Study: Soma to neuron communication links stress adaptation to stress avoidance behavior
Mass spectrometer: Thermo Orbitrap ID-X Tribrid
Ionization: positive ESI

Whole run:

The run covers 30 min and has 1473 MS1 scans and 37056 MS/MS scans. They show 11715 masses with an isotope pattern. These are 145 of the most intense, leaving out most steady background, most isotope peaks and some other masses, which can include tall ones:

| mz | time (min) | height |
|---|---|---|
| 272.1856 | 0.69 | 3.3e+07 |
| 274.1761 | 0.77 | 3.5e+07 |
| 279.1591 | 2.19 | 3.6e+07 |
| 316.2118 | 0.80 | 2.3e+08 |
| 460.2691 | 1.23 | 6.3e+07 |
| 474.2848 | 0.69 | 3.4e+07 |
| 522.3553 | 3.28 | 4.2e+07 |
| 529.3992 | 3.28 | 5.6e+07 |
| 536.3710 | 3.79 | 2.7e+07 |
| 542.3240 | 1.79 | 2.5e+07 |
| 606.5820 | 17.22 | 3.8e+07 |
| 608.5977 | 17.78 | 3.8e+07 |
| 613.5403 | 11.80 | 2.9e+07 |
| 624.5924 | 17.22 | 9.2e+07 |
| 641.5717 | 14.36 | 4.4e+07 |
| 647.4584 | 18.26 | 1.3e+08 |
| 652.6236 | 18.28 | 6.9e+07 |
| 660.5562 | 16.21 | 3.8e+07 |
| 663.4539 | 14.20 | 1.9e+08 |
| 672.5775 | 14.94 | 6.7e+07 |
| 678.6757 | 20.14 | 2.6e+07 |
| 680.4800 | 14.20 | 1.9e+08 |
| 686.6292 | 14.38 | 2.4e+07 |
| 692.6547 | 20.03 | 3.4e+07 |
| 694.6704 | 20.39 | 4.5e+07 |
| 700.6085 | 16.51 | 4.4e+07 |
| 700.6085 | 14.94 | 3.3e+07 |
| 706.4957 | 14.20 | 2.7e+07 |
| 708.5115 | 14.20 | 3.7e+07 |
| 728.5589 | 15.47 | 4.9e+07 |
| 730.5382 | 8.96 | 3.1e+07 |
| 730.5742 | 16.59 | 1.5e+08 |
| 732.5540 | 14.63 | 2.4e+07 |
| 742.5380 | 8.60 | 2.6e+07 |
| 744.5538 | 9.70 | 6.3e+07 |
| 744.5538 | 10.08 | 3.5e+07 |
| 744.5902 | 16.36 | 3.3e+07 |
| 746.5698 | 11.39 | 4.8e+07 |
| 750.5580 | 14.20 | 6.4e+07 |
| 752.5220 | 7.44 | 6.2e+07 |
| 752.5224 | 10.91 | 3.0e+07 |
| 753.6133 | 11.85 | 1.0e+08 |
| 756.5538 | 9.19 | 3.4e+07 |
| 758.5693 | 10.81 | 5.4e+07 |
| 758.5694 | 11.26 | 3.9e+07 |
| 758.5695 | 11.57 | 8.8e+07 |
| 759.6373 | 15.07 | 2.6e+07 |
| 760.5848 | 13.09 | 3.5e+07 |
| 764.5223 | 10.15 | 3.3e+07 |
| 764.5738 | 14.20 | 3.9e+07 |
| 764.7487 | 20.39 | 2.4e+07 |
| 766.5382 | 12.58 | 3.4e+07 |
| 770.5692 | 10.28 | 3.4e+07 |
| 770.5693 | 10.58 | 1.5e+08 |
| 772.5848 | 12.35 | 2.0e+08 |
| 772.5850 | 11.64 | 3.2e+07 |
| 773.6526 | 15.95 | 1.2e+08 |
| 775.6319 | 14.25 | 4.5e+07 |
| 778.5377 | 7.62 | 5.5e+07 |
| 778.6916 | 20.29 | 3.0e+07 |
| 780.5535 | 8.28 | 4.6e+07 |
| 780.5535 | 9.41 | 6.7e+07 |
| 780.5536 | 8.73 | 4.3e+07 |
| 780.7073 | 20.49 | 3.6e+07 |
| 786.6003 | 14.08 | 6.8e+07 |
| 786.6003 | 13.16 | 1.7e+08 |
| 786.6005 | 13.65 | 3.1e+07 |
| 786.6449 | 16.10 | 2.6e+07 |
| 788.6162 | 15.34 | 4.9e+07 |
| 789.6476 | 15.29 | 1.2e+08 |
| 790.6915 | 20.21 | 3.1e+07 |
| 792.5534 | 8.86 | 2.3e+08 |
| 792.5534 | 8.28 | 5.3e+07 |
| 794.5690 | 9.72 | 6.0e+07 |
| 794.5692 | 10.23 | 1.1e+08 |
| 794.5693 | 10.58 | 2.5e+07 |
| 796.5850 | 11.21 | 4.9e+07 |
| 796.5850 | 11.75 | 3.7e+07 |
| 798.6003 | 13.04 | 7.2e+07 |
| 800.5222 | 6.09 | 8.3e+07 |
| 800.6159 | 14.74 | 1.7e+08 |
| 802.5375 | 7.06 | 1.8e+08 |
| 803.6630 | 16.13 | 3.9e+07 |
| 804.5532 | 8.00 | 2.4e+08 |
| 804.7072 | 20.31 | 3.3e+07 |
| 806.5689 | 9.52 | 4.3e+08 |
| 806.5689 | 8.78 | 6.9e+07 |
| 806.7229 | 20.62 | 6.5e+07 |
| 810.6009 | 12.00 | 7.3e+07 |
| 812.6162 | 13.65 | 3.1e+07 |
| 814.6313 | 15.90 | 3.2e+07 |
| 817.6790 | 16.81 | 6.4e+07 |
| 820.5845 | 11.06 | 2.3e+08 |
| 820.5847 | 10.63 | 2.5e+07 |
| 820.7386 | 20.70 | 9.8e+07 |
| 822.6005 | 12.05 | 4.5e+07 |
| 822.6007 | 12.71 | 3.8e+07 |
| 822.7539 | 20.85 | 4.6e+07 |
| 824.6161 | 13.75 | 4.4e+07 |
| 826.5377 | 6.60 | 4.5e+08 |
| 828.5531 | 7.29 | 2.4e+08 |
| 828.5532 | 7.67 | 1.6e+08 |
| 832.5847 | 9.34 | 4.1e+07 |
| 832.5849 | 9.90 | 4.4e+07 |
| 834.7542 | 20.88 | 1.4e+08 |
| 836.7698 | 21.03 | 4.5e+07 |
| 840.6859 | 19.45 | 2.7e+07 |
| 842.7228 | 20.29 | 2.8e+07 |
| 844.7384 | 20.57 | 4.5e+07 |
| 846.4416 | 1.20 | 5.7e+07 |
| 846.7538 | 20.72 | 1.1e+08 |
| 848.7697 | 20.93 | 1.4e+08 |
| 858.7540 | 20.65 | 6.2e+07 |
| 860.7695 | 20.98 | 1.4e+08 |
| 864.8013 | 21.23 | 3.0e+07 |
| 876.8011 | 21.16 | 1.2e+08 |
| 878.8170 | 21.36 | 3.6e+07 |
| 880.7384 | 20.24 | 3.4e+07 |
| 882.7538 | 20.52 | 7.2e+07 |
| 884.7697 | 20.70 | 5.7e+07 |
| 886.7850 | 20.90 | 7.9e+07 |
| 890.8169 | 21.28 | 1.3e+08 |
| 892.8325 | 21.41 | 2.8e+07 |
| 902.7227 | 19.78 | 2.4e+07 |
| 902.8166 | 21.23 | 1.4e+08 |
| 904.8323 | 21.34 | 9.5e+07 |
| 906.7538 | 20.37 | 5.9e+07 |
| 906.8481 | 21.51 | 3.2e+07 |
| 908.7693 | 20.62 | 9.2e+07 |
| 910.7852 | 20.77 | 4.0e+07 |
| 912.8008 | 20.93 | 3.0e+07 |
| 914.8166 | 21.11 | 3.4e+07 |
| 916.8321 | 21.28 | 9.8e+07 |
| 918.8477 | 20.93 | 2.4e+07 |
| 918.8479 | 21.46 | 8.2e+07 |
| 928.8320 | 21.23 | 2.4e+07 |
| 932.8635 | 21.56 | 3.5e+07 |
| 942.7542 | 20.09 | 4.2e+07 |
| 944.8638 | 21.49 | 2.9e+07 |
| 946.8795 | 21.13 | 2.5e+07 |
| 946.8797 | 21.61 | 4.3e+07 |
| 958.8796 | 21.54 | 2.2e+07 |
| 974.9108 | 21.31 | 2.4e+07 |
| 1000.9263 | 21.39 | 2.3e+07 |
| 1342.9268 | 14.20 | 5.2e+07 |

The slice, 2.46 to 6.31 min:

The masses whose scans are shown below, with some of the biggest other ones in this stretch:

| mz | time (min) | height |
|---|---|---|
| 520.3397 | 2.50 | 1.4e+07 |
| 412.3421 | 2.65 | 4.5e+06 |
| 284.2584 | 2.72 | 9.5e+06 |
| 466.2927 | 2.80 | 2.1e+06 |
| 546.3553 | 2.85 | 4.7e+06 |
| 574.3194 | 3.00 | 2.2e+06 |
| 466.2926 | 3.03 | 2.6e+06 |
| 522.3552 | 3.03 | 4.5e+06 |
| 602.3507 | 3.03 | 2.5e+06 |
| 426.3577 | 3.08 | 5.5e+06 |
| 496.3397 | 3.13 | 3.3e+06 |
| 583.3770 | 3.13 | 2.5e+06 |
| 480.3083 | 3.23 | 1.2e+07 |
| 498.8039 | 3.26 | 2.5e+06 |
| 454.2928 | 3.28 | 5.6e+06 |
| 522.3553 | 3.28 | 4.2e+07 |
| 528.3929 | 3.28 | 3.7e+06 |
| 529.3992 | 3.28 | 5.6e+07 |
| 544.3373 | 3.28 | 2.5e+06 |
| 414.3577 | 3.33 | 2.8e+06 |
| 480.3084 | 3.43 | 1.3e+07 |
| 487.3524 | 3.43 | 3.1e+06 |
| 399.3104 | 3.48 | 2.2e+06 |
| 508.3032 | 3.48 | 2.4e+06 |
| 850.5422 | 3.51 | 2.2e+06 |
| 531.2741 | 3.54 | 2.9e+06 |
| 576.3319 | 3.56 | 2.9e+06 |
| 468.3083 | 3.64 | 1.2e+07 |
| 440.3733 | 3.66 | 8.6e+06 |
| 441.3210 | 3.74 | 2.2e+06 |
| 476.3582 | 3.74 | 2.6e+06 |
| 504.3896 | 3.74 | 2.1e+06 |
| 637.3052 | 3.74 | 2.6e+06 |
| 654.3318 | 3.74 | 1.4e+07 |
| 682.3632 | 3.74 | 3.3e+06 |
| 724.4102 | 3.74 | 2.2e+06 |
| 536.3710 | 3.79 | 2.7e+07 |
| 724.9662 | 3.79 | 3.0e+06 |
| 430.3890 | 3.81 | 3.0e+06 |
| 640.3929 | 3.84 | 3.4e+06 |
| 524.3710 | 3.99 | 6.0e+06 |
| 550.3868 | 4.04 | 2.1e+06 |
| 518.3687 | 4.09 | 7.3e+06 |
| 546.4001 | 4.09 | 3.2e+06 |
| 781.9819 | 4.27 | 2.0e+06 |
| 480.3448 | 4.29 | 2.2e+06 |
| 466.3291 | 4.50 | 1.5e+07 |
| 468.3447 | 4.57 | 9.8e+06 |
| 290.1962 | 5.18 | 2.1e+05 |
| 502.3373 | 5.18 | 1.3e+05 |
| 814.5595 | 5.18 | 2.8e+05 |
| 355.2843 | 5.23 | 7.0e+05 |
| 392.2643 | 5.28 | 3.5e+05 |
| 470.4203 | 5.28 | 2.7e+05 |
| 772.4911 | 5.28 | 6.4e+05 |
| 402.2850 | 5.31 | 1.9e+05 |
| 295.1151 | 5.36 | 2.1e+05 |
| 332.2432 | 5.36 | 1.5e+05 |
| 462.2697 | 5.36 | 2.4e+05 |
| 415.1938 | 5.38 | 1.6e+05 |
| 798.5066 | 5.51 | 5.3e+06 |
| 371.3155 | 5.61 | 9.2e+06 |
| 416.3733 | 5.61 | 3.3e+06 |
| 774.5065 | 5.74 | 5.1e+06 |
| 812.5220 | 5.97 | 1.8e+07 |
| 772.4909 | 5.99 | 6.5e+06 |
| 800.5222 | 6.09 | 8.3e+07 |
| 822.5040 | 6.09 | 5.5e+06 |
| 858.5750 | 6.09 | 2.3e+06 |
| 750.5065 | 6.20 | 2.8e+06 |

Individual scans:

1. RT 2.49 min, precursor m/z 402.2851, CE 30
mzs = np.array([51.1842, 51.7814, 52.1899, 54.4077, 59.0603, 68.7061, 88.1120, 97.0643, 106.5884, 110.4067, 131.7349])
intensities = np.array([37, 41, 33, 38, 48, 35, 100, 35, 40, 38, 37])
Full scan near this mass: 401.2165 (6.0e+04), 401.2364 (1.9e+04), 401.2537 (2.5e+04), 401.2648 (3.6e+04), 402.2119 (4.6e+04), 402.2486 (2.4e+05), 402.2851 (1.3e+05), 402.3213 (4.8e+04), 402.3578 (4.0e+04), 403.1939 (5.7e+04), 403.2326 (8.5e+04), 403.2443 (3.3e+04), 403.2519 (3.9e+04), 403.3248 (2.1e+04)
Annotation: Ion formula probably C21H40NO6+. This scan alone may not settle the call. Some main peaks are unassigned, so the spectrum may be mixed. The spectrum may be mixed.

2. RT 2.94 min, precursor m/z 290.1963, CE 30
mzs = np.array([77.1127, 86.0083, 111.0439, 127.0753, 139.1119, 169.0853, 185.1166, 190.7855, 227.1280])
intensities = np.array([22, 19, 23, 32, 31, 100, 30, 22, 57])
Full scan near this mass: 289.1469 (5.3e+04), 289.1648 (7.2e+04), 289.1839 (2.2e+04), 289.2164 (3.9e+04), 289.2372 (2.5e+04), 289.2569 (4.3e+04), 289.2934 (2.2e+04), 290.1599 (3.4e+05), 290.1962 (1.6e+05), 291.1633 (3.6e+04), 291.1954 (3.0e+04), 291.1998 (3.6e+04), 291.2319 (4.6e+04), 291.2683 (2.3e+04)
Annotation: Ion formula probably C14H28NO5+. (p = 0.55) The spectrum may be mixed.
Annotated peaks: 227.1280 = C12H19O4+; 185.1166 = C10H17O3+ (loss of C4H11NO2); 139.1119 = C9H15O+ (loss of C5H13NO4); 127.0753 = C7H11O2+ (loss of C7H17NO3); 111.0439 = C6H7O2+

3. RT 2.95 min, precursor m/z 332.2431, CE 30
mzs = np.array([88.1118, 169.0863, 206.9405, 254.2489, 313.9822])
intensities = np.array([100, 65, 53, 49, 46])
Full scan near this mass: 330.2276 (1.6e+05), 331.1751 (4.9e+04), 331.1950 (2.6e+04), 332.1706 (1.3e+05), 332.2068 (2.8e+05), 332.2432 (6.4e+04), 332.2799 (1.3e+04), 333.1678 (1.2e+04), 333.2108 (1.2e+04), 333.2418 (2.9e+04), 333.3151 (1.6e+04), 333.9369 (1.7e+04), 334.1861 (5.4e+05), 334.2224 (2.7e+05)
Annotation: Ion formula probably C17H34NO5+. (p = 0.66) The spectrum may be mixed.
Annotated peaks: 169.0863 = C9H13O3+; 88.1118 = C5H14N+

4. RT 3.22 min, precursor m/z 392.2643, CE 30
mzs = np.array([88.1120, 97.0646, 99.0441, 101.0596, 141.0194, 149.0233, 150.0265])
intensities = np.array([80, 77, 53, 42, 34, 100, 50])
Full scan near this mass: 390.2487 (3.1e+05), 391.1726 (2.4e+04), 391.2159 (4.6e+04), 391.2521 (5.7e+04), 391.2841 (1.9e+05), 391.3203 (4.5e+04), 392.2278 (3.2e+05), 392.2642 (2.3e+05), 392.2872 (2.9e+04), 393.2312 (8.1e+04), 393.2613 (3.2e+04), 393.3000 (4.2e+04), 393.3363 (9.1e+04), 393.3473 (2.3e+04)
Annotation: Ion formula probably C19H38NO7+. (p = 0.51) The spectrum may be mixed.
Annotated peaks: 149.0233 = C8H5O3+; 101.0596 = C5H9O2+; 99.0441 = C5H7O2+; 97.0646 = C6H9O+; 88.1120 = C5H14N+

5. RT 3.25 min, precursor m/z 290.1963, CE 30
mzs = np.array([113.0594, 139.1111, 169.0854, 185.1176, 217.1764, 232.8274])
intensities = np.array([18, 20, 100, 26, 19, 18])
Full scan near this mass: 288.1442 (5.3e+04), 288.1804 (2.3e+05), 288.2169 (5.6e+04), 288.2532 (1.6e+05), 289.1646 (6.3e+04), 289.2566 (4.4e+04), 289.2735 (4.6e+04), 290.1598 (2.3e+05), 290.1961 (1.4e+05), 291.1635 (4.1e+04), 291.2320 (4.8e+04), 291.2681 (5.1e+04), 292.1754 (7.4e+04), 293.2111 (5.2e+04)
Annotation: Ion formula probably C14H28NO5+. This scan alone may not settle the call. Some main peaks are unassigned, so the spectrum may be mixed. The spectrum may be mixed.

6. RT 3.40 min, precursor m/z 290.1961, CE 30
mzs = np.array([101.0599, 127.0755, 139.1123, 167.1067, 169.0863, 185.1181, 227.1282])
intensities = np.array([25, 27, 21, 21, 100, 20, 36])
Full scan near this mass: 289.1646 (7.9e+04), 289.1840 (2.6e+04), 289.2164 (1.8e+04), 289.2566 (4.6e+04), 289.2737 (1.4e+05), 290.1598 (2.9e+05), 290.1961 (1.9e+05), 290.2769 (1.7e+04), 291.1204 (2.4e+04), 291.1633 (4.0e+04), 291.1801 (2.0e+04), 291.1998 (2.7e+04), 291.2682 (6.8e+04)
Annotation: Likely formula C14H24O5 ([M+NH4]+, ion C14H28NO5+). The spectrum may be mixed.

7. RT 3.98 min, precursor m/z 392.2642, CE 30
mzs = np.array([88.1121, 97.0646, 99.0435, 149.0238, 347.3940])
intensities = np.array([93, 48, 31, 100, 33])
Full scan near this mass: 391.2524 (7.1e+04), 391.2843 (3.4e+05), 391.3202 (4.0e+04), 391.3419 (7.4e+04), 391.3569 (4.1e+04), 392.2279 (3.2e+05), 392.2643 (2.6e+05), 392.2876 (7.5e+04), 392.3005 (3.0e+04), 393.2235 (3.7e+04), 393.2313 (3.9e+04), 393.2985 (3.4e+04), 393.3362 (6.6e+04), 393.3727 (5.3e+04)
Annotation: Ion formula probably C19H38NO7+. Another ion of the same compound would help confirm this. (p = 0.79) The spectrum may be mixed.
Annotated peaks: 149.0238 = C8H5O3+; 99.0435 = C5H7O2+; 97.0646 = C6H9O+; 88.1121 = C5H14N+

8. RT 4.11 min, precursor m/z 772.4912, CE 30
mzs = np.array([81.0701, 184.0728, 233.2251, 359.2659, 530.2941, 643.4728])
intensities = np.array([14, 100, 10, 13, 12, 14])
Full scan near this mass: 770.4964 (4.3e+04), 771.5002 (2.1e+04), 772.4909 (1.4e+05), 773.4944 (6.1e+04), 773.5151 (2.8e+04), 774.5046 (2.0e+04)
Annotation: Level 3: PC 36:9 | C44H70NO8P | [M+H]+.
Annotated peaks: 643.4728 = C43H63O4+; 233.2251 = C17H29+; 184.0728 = C5H15NO4P+; 81.0701 = C6H9+

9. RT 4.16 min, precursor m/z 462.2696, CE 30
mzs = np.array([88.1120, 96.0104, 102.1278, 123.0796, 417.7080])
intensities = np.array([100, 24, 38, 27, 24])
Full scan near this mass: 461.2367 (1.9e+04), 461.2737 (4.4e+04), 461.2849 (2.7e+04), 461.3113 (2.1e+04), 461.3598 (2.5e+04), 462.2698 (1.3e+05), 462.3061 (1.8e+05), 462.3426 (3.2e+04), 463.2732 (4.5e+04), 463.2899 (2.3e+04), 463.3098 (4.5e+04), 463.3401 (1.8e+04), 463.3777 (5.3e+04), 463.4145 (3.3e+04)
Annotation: Low-mass fragments fit 102.1278 C6H16N+, 88.1120 C5H14N+. The spectrum may be mixed.

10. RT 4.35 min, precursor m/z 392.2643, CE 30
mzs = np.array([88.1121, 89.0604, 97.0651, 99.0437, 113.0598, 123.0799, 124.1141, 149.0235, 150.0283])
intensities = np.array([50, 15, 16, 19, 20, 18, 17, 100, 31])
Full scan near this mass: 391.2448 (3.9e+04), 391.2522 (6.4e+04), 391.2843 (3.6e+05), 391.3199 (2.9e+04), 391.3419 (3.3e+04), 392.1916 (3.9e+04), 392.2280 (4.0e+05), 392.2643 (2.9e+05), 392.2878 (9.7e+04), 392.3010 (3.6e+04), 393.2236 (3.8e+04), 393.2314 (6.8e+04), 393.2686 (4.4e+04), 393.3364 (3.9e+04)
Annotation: Ion formula probably C19H38NO7+. (p = 0.51) The spectrum may be mixed.
Annotated peaks: 149.0235 = C8H5O3+; 123.0799 = C8H11O+; 113.0598 = C6H9O2+; 99.0437 = C5H7O2+; 97.0651 = C6H9O+; 89.0604 = C4H9O2+; 88.1121 = C5H14N+

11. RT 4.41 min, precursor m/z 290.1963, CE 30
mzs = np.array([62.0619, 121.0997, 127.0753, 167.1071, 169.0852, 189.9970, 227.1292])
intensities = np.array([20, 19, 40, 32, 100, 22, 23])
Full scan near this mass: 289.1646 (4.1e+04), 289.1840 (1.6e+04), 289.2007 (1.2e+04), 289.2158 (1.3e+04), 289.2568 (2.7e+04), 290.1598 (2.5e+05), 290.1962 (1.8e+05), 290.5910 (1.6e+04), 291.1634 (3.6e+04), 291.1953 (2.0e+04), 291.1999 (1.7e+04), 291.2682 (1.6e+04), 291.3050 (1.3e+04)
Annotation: Ion formula probably C14H28NO5+. This scan alone may not settle the call. Some main peaks are unassigned, so the spectrum may be mixed. The spectrum may be mixed.

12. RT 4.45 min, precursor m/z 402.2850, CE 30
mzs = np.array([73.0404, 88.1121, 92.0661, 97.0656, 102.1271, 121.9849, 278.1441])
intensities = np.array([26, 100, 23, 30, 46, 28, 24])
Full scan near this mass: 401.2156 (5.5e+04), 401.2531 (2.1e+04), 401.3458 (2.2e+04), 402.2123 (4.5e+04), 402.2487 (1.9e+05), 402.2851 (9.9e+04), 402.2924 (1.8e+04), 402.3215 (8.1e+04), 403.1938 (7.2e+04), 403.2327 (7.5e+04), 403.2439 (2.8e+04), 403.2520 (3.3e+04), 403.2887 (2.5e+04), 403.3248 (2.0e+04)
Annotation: Ion formula probably C21H40NO6+. (p = 0.51) The spectrum may be mixed.
Annotated peaks: 102.1271 = C6H16N+; 97.0656 = C6H9O+; 88.1121 = C5H14N+

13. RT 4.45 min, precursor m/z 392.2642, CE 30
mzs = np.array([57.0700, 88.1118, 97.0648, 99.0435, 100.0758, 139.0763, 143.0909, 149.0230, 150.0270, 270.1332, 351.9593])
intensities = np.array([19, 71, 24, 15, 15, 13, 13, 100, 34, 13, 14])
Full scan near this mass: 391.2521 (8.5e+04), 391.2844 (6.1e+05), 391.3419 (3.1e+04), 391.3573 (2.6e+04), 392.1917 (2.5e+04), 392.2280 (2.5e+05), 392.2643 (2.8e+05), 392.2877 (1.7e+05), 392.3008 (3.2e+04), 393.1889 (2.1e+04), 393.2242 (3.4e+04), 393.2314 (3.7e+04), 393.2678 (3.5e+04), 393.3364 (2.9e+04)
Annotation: Ion formula probably C19H38NO7+. Another ion of the same compound would help confirm this. (p = 0.81) The spectrum may be mixed.
Annotated peaks: 149.0230 = C8H5O3+; 100.0758 = C5H10NO+; 99.0435 = C5H7O2+; 97.0648 = C6H9O+; 88.1118 = C5H14N+; 57.0700 = C4H9+

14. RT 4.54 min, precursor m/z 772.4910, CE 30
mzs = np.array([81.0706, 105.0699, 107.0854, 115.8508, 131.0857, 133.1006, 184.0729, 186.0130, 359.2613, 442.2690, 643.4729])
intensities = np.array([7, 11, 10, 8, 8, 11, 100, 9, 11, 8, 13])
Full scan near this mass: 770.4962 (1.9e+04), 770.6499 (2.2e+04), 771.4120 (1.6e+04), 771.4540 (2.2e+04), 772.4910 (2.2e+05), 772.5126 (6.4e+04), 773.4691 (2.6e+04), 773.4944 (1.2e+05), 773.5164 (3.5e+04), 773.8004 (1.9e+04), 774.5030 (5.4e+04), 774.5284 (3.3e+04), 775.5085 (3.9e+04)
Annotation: Lipid: PC 36:9 (C44H70NO8P, [M+H]+).
Annotated peaks: 643.4729 = C43H63O4+; 184.0729 = C5H15NO4P+; 133.1006 = C10H13+; 131.0857 = C10H11+; 107.0854 = C8H11+; 105.0699 = C8H9+; 81.0706 = C6H9+

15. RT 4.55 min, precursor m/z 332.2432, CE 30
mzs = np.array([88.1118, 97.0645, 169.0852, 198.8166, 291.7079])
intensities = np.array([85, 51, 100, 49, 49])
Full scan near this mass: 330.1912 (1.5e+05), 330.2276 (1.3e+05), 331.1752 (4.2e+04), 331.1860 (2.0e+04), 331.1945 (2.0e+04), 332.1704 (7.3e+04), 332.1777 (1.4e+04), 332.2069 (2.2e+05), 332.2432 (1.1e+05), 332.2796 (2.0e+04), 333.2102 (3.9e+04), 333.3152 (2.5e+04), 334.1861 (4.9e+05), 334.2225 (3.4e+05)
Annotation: Ion formula probably C17H34NO5+. (p = 0.89) The spectrum may be mixed.
Annotated peaks: 169.0852 = C9H13O3+; 97.0645 = C6H9O+; 88.1118 = C5H14N+

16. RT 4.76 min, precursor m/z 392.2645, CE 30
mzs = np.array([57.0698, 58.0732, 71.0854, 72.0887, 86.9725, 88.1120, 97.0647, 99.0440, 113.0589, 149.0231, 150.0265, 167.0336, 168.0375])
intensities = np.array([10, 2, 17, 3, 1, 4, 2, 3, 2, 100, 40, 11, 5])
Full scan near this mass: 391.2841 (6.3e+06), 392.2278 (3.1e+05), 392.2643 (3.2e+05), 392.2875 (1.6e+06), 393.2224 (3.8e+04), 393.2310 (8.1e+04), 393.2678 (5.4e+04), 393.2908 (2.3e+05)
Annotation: Ion formula probably C19H38NO7+. Another ion of the same compound would help confirm this. (p = 0.80) The spectrum may be mixed.
Annotated peaks: 167.0336 = C8H7O4+; 149.0231 = C8H5O3+; 88.1120 = C5H14N+; 71.0854 = C5H11+; 57.0698 = C4H9+

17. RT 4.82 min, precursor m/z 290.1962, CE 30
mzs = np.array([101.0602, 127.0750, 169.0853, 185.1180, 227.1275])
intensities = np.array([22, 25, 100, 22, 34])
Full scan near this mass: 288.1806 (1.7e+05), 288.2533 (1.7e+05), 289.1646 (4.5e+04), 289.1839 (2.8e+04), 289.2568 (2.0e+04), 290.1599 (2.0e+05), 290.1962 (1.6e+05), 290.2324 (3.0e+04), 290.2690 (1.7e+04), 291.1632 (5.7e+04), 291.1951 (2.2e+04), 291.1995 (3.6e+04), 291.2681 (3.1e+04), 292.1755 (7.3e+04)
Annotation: Likely formula C14H24O5 ([M+NH4]+, ion C14H28NO5+). The spectrum may be mixed.

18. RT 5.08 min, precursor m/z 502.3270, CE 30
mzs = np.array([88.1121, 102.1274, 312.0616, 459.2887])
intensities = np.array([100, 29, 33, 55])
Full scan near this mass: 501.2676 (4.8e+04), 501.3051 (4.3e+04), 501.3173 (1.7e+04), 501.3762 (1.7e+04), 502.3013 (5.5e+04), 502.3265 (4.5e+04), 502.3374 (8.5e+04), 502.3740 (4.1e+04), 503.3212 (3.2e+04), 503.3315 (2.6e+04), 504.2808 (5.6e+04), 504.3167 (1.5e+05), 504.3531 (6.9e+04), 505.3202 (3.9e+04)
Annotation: Probably LPE O-19:1, C24H50NO6P, as [M+Na]+. Another ion of the same compound would help confirm this. (p = 0.81) The spectrum may be mixed.
Annotated peaks: 102.1274 = C6H16N+; 88.1121 = C5H14N+

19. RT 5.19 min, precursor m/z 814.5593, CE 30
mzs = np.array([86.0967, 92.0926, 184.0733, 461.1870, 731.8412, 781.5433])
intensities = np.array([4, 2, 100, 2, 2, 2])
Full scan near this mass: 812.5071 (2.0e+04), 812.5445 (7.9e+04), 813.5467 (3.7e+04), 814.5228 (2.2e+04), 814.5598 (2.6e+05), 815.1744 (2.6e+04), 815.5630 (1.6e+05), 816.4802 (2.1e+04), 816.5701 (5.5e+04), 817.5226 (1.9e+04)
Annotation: Ion formula probably C44H81NO10P+. (p = 0.79).
Structure candidates, most likely first: 0.16 p-isopgf2-pc, CCCCCCCCCCCCCCCC(=O)OCC(COP(=O)([O-])OCC[N+](C)(C)C)OC(=O)CCCC=CCC1C(O)CC(O)C1C=CC(O)CCCCC as [M+H-H2O]+; 0.03 CCCCCCCCCCCCCCC=COCC(COP(=O)([O-])OCC[N+](C)(C)C)OC(=O)CCCC=CCC1C(O)CC(=O)C1C=CC(O)CCCCC as [M+H]+; 0.03 CCC=CCC(O)C=CC1C2CC(OO2)C1CC=CCCCC(=O)OC(COCCCCCCCCCCCCCCCC)COP(=O)([O-])OCC[N+](C)(C)C as [M+H]+; 0.78 not listed
Annotated peaks: 184.0733 = C5H15NO4P+; 86.0967 = C5H12N+

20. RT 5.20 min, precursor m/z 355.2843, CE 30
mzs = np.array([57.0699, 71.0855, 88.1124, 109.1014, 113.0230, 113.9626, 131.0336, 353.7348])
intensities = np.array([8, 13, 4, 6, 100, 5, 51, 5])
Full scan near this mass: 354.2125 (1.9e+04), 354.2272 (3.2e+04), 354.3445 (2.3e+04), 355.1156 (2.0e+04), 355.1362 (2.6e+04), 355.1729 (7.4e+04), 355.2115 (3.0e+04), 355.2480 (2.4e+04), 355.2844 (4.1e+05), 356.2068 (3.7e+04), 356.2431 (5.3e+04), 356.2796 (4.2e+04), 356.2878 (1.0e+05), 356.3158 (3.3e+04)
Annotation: Likely formula C21H38O4 ([M+H]+, ion C21H39O4+). (p = 0.98). Class: Fatty Acyls.
Annotated peaks: 131.0336 = C5H7O4+; 113.0230 = C5H5O3+; 109.1014 = C8H13+; 71.0855 = C5H11+; 57.0699 = C4H9+

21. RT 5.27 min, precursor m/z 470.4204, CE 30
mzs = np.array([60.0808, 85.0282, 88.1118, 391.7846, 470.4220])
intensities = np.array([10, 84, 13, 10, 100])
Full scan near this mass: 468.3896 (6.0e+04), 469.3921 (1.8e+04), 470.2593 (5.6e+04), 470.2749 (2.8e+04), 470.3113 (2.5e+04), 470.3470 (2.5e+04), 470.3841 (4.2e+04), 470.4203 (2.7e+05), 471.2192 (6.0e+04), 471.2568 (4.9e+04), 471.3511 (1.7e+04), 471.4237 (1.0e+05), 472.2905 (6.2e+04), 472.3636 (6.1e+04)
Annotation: Composition C28H56NO4+; not identified further. (p = 0.94).
Annotated peaks: 470.4220 = C28H56NO4+ (precursor); 88.1118 = C5H14N+; 85.0282 = C4H5O2+; 60.0808 = C3H10N+

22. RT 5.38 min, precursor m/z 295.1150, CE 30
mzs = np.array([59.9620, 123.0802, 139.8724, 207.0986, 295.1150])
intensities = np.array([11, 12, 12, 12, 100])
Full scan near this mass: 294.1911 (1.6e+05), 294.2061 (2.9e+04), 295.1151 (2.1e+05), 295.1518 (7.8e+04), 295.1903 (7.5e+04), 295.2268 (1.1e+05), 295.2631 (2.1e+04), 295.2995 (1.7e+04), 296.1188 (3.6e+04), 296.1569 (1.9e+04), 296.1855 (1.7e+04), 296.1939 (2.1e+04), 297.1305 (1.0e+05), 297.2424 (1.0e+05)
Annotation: Composition C13H20NaO6+; not identified further. Another ion of the same compound would help confirm this. (p = 0.92).
Annotated peaks: 295.1150 = C13H20NaO6+ (precursor); 207.0986 = C10H16NaO3+ (loss of C3H4O3); 123.0802 = C8H11O+ (loss of C5H9NaO5)

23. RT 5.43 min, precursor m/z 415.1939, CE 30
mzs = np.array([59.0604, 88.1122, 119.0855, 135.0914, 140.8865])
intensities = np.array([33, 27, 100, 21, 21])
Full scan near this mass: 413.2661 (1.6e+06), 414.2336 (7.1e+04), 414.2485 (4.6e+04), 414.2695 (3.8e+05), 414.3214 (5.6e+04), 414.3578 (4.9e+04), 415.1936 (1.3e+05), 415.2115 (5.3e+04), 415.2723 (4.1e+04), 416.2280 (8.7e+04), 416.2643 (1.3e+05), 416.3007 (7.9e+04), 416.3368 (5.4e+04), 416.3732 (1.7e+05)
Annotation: Ion formula probably C18H32NaO9+. Another ion of the same compound would help confirm this. The spectrum may be mixed.

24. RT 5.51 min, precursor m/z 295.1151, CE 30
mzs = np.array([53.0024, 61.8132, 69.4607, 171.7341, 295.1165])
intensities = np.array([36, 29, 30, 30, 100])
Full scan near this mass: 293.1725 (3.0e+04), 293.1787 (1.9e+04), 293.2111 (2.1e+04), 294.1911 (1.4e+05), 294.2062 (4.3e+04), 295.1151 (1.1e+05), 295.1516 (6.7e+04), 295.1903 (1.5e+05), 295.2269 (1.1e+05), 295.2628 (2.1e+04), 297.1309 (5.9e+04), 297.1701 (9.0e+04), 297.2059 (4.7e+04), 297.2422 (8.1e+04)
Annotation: Composition C13H20NaO6+; not identified further. Another ion of the same compound would help confirm this. The spectrum may be mixed.

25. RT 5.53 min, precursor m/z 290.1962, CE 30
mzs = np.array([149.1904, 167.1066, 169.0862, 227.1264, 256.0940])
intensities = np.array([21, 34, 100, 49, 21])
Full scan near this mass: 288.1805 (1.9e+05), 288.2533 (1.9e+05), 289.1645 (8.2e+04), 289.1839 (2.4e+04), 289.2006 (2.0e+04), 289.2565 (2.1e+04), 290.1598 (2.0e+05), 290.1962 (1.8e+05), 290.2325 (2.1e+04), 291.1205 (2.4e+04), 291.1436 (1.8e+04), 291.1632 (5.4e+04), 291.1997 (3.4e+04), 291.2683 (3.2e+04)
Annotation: Ion formula probably C14H28NO5+. This scan alone may not settle the call. Some main peaks are unassigned, so the spectrum may be mixed. The spectrum may be mixed.

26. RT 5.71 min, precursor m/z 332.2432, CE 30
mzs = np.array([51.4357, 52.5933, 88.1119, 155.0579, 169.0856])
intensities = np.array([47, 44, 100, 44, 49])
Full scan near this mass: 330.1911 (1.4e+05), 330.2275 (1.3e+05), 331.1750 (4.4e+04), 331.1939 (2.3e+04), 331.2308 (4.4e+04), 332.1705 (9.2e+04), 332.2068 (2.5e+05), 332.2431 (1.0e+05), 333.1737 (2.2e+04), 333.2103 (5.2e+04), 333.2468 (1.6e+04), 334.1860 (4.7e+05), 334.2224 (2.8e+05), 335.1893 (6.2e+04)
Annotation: Ion formula probably C17H34NO5+. This scan alone may not settle the call. (p = 0.86) The spectrum may be mixed.
Annotated peaks: 169.0856 = C9H13O3+; 155.0579 = C7H9NO3+•; 88.1119 = C5H14N+

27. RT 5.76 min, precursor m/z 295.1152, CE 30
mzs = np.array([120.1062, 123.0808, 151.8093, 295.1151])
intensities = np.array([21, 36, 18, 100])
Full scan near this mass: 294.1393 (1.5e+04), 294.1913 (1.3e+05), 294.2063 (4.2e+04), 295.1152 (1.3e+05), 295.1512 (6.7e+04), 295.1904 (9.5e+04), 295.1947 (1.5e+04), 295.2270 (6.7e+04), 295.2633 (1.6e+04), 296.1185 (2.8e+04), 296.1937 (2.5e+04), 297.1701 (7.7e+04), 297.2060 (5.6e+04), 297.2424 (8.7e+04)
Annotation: Composition C13H20NaO6+; not identified further. Another ion of the same compound would help confirm this. The spectrum may be mixed.

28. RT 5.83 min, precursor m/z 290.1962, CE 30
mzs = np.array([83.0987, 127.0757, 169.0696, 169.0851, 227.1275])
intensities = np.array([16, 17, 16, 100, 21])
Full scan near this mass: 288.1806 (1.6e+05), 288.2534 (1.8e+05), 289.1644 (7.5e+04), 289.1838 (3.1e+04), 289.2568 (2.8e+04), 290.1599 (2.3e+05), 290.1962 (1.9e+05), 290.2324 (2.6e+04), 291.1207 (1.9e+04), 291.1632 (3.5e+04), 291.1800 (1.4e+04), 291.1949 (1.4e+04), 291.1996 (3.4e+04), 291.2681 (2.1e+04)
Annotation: Ion formula probably C14H28NO5+. This scan alone may not settle the call. Some main peaks are unassigned, so the spectrum may be mixed. The spectrum may be mixed.

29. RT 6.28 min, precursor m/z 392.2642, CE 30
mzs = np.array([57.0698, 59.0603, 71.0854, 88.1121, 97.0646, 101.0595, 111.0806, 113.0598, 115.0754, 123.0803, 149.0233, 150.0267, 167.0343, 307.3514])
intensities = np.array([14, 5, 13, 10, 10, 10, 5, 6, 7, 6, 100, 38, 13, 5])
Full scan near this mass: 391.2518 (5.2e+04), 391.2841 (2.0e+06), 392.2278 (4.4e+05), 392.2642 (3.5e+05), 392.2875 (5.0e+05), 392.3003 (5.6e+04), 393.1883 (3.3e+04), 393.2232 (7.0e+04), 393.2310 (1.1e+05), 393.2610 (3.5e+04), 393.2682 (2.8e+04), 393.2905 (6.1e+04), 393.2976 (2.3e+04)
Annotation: Ion formula probably C19H38NO7+. Another ion of the same compound would help confirm this. (p = 0.83) The spectrum may be mixed.
Annotated peaks: 167.0343 = C8H7O4+; 149.0233 = C8H5O3+; 123.0803 = C8H11O+; 115.0754 = C6H11O2+; 113.0598 = C6H9O2+; 111.0806 = C7H11O+; 101.0595 = C5H9O2+; 97.0646 = C6H9O+; 88.1121 = C5H14N+; 71.0854 = C5H11+; 57.0698 = C4H9+

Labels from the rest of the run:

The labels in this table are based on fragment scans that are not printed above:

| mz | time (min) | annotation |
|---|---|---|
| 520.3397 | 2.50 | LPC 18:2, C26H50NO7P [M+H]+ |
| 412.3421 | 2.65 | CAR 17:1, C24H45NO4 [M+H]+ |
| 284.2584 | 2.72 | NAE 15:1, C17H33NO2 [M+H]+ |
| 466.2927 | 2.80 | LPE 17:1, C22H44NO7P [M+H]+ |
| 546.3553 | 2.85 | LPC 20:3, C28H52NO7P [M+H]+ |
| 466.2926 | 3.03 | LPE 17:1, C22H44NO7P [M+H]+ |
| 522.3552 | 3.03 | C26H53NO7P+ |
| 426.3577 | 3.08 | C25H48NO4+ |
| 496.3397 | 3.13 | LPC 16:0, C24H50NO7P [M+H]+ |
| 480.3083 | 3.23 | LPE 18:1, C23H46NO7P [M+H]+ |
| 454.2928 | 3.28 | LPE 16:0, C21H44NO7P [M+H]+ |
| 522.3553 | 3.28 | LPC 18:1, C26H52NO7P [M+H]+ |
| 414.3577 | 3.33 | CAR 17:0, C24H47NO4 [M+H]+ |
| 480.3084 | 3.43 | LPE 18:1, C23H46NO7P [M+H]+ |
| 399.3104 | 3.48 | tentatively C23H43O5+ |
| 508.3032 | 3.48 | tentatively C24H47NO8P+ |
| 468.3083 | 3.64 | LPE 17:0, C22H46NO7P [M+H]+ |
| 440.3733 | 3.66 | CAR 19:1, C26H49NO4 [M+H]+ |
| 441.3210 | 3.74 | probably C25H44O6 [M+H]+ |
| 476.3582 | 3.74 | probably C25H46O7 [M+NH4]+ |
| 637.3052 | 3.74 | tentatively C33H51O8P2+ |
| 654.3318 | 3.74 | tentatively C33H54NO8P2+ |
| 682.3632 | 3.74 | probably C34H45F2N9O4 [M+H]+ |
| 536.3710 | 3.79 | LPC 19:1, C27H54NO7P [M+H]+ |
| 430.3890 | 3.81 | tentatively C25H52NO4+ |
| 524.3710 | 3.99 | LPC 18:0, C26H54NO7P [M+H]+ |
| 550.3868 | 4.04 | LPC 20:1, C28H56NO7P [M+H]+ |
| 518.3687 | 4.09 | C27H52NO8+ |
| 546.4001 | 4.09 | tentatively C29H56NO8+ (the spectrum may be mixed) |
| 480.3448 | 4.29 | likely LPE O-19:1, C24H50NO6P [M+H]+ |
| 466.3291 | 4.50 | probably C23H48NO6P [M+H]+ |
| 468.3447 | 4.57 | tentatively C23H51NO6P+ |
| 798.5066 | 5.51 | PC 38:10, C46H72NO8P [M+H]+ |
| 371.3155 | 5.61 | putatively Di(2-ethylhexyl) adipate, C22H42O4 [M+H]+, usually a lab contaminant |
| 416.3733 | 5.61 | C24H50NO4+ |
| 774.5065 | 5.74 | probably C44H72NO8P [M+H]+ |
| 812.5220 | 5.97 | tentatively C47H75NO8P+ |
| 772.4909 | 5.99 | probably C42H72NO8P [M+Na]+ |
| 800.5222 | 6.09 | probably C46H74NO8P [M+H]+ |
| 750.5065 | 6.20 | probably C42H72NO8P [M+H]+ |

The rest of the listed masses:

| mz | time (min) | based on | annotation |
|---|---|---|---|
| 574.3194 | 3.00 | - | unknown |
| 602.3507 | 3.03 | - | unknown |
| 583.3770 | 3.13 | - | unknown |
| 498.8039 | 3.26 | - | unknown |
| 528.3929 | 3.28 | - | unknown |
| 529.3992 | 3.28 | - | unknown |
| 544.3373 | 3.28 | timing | probably [M+Na]+ of the molecule that gives 522.3553 (LPC 18:1) |
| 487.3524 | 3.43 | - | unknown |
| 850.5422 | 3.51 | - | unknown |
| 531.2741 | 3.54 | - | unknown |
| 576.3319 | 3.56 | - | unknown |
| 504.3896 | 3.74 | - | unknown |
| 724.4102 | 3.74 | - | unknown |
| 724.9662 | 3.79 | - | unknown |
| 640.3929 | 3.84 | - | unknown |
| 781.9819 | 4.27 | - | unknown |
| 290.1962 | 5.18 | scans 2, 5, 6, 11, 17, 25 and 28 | probably C14H24O5 [M+NH4]+ (the spectrum may be mixed) |
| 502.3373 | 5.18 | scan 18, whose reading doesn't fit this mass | unknown |
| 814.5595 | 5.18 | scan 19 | tentatively C44H81NO10P+ |
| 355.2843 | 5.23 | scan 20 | probably C21H38O4 [M+H]+ |
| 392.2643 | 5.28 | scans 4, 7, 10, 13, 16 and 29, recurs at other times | tentatively C19H38NO7+ (the spectrum may be mixed) (perhaps background, or a peak's tail) |
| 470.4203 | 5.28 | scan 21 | C28H56NO4+ |
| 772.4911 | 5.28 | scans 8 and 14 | PC 36:9, C44H70NO8P [M+H]+ |
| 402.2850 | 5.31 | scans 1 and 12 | tentatively C21H40NO6+ (the spectrum may be mixed) |
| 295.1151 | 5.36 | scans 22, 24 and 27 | probably C13H20NaO6+ |
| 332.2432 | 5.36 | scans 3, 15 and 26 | tentatively C17H34NO5+ (the spectrum may be mixed) |
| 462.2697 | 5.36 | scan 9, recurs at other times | unknown (perhaps background, or a peak's tail) |
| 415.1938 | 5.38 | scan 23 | tentatively C18H32NaO9+ (the spectrum may be mixed) |
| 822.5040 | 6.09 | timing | probably [M+Na]+ of the molecule that gives 800.5222 (C46H74NO8P) |
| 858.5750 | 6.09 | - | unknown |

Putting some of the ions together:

- At 3.28 min, 2 masses probably come from one molecule, LPC 18:1 (C26H52NO7P): 522.3553 [M+H]+ and 544.3373 [M+Na]+.
- At 6.09 min, 2 masses probably come from one molecule, C46H74NO8P: 800.5222 [M+H]+ and 822.5040 [M+Na]+.